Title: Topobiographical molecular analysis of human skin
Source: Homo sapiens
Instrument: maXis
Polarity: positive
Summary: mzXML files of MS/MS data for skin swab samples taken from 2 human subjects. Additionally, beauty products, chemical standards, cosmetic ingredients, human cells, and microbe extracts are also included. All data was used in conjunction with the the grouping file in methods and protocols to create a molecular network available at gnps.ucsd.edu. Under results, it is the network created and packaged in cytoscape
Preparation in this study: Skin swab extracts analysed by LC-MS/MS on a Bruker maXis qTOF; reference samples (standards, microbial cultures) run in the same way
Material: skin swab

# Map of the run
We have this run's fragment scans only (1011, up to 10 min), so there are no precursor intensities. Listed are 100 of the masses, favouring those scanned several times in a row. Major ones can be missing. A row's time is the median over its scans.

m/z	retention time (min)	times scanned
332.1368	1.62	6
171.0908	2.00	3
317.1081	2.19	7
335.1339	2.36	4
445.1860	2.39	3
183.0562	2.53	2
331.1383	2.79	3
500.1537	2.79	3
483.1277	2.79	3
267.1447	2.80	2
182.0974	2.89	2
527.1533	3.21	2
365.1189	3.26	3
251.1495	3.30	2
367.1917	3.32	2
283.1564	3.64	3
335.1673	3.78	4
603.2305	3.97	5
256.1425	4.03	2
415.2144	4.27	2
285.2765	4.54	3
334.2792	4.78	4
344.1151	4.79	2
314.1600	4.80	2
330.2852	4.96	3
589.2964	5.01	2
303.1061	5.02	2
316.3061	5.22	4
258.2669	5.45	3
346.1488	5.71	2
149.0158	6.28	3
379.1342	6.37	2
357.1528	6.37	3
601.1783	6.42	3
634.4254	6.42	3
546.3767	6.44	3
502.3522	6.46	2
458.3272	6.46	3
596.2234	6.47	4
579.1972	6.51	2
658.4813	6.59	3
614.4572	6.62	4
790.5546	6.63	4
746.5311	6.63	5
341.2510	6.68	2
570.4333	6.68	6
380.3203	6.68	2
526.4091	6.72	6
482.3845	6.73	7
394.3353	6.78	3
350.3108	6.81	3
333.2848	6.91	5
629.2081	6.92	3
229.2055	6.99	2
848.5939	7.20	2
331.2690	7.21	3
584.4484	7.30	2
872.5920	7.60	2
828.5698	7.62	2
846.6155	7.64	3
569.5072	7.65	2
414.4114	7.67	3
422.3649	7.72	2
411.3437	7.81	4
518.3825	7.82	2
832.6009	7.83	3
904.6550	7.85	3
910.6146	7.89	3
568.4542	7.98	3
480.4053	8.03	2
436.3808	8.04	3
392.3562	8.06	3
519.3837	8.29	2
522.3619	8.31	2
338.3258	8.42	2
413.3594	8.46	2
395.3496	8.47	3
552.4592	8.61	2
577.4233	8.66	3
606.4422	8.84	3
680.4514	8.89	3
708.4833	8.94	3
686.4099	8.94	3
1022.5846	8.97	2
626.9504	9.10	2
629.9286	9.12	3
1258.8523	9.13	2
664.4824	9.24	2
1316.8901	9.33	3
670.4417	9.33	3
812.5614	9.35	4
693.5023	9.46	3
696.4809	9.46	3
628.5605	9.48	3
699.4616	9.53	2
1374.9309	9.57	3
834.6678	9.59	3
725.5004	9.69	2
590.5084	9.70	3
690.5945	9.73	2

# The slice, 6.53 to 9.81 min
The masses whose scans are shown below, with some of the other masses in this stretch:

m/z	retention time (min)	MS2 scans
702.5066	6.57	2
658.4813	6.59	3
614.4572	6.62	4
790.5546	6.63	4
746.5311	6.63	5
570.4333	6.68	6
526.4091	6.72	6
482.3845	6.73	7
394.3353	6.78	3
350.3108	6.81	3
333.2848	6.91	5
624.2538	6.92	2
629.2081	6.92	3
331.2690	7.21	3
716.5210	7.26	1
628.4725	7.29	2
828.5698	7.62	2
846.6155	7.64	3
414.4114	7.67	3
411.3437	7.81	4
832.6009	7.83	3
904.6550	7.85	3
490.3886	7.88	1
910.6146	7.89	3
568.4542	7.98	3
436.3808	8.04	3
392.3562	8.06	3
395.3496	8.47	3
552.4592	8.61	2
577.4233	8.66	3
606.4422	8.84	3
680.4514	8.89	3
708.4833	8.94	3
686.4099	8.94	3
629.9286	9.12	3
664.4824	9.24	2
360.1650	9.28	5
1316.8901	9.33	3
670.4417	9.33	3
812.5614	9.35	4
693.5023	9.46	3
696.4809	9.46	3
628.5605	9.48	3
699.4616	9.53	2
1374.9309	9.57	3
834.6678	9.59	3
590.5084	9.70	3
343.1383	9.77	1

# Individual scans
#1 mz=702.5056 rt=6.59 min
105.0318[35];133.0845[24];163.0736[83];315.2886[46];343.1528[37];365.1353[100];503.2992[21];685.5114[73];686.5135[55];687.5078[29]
Ion formula probably C38H73NO8P+. This spectrum alone may not be enough to confirm it.

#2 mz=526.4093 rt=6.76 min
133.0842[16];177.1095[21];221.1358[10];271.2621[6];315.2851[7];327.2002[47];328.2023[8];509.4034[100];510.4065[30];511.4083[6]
Ion formula probably C30H56NO6+. Another ion of the same compound would help confirm this.
Peaks:
- 271.2621 C17H35O2+
- 315.2851 C19H39O3+

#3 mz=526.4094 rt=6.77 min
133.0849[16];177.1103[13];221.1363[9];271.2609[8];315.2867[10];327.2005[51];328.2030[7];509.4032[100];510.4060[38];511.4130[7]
Ion formula probably C30H56NO6+. Another ion of the same compound would help confirm this.
Peaks:
- 271.2609 C17H35O2+
- 315.2867 C19H39O3+

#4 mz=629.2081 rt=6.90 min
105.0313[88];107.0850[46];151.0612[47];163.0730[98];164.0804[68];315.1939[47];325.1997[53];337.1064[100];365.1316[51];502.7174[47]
Ion formula probably C26H38NaO16+. Another ion of the same compound would help confirm this.
Peaks:
- 107.0850 C8H11+

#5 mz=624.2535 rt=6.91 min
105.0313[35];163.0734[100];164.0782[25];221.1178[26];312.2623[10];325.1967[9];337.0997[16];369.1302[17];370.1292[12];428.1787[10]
Ion formula probably C26H42NO16+. A better scan would help confirm this.
Peaks:
- 105.0313 C7H5O+
- 163.0734 C10H11O2+
- 221.1178 C13H17O3+
- 370.1292 C13H24NO11+

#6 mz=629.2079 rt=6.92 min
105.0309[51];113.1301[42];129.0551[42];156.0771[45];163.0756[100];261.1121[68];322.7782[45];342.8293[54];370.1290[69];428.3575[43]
Ion formula probably C26H38NaO16+. Another ion of the same compound would help confirm this.

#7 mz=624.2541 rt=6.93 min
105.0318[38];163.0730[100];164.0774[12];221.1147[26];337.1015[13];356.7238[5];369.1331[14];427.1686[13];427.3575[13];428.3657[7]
Ion formula probably C26H42NO16+. A better scan would help confirm this.
Peaks:
- 105.0318 C7H5O+
- 163.0730 C10H11O2+
- 221.1147 C13H17O3+
- 337.1015 C20H17O5+
- 369.1331 C14H25O11+
- 427.1686 C24H27O7+

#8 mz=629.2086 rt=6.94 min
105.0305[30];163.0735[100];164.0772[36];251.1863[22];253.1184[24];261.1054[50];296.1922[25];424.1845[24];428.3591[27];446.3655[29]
Ion formula probably C26H38NaO16+. Another ion of the same compound would help confirm this.
Peaks:
- 105.0305 C5H6NaO+
- 251.1863 C12H27O5+
- 261.1054 C13H18NaO4+

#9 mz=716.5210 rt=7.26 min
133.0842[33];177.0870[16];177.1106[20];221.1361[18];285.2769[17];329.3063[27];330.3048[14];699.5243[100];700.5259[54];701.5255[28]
Ion formula probably C35H74NO13+.

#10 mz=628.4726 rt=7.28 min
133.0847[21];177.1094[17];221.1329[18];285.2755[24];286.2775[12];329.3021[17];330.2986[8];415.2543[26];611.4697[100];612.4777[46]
Ion formula probably C34H66N3O5S+.
Candidates for C34H65N3O5S [M+H]+, with the chance of each:
- Squalamine, CC(C)C(CCC(C)C1CCC2C3C(O)CC4CC(NCCCNCCCCN)CCC4(C)C3CCC12C)OS(=O)(=O)O, p=0.35
- something else, p=0.65
Peaks:
- 285.2755 C18H37O2+
- 329.3021 C20H41O3+
- 330.2986 C19H40NO3+

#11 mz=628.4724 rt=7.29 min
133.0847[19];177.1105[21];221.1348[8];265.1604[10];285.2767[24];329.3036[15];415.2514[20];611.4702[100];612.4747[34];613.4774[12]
Ion formula probably C34H66N3O5S+.
Candidates for C34H65N3O5S [M+H]+, with the chance of each:
- Squalamine, CC(C)C(CCC(C)C1CCC2C3C(O)CC4CC(NCCCNCCCCN)CCC4(C)C3CCC12C)OS(=O)(=O)O, p=0.36
- something else, p=0.64
Peaks:
- 265.1604 C16H25OS+
- 285.2767 C18H37O2+
- 329.3036 C20H41O3+
- 415.2514 C22H39O5S+

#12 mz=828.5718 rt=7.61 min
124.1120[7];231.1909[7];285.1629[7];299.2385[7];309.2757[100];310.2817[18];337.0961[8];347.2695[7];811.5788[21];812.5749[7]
Ion formula probably C45H83NO10P+.
Peaks:
- 299.2385 C21H31O+
- 309.2757 C20H37O2+

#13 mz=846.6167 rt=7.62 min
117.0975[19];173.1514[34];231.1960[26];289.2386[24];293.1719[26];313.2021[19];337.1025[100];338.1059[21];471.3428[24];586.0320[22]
Ion formula probably C46H89NO10P+. A better scan would help confirm this.
Peaks:
- 173.1514 C10H21O2+
- 231.1960 C13H27O3+
- 293.1719 C17H25O4+
- 471.3428 C23H52O7P+

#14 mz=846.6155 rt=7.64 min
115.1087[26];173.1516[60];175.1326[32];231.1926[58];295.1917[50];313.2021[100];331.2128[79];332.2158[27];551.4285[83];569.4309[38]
Ion formula probably C46H89NO10P+. A better scan would help confirm this.
Peaks:
- 173.1516 C10H21O2+
- 175.1326 C9H19O3+
- 231.1926 C13H27O3+
- 551.4285 C33H59O6+
- 569.4309 C33H62O5P+

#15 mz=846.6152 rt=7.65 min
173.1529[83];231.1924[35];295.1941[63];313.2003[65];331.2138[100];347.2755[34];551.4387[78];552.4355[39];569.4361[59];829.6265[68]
Ion formula probably C46H89NO10P+. A better scan would help confirm this.
Peaks:
- 173.1529 C10H21O2+
- 231.1924 C13H27O3+
- 313.2003 C17H29O5+
- 551.4387 C30H64O6P+
- 552.4355 C29H63NO6P+

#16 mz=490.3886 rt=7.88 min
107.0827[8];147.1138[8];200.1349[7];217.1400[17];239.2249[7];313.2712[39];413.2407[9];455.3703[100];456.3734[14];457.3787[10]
Ion formula probably C30H52NO4+. Another ion of the same compound would help confirm this.
Peaks:
- 217.1400 C11H21O4+
- 313.2712 C19H37O3+

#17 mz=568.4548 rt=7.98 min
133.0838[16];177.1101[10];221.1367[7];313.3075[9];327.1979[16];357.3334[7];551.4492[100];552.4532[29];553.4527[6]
Ion formula probably C33H62NO6+. This spectrum alone may not be enough to confirm it.
Peaks:
- 313.3075 C20H41O2+
- 357.3334 C22H45O3+

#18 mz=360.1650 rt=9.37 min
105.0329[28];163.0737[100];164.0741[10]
C16H26NO8+; most likely C16H22O8 as [M+NH4]+. No structure assigned. A better scan would help confirm this.
Peaks:
- 105.0329 C7H5O+
- 163.0737 C10H11O2+

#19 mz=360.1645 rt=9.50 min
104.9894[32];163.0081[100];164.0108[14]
Ion formula probably C16H26NO8+. A better scan would help confirm this. Some main peaks are unassigned, so the spectrum may be mixed.

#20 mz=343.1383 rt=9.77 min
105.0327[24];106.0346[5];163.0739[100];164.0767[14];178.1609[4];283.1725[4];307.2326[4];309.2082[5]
C16H23O8+; most likely C16H22O8 as [M+H]+. No structure assigned. A better scan would help confirm this.
Peaks:
- 105.0327 C7H5O+
- 163.0739 C10H11O2+

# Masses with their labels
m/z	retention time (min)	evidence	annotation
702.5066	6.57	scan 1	tentatively C38H73NO8P+, in a PEG-type series, so probably a contaminant
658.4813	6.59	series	probably an ethoxylated polymer, one of a series with steps of C2H4O
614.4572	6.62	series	probably an ethoxylated polymer, one of a series with steps of C2H4O
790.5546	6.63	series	probably an ethoxylated polymer, one of a series with steps of C2H4O
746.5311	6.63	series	probably an ethoxylated polymer, one of a series with steps of C2H4O
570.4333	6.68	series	probably an ethoxylated polymer, one of a series with steps of C2H4O
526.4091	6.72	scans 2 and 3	tentatively C30H56NO6+, in a PEG-type series, so probably a contaminant
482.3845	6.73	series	probably an ethoxylated polymer, one of a series with steps of C2H4O
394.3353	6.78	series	probably an ethoxylated polymer, one of a series with steps of C2H4O
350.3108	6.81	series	probably an ethoxylated polymer, one of a series with steps of C2H4O
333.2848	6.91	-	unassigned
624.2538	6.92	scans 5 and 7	tentatively C26H42NO16+
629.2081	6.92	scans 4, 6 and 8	tentatively C26H38NaO16+
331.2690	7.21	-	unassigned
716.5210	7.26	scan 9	tentatively C35H74NO13+, in a PEG-type series, so probably a contaminant
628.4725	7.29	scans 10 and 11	tentatively C34H66N3O5S+
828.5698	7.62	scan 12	tentatively C45H83NO10P+
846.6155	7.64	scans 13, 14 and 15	tentatively C46H89NO10P+
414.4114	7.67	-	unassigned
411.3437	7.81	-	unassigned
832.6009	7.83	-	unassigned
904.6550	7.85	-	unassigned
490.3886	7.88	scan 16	tentatively C30H52NO4+
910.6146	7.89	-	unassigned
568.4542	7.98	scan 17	tentatively C33H62NO6+, in a PEG-type series, so probably a contaminant
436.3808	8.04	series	probably an ethoxylated polymer, one of a series with steps of C2H4O
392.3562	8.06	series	probably an ethoxylated polymer, one of a series with steps of C2H4O
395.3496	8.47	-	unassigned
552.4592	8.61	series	probably an ethoxylated polymer, one of a series with steps of C2H4O
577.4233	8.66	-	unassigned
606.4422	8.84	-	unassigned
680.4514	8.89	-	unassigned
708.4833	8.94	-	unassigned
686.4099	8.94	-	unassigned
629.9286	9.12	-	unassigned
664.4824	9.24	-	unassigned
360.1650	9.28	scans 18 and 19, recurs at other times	probably C16H22O8 [M+NH4]+ (perhaps background, or a peak's tail)
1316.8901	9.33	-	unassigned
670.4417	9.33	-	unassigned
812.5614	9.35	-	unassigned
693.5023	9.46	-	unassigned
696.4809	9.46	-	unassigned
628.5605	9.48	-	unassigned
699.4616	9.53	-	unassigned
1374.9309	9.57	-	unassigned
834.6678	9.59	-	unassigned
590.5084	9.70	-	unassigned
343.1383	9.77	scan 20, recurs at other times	probably C16H22O8 [M+H]+ (perhaps background, or a peak's tail)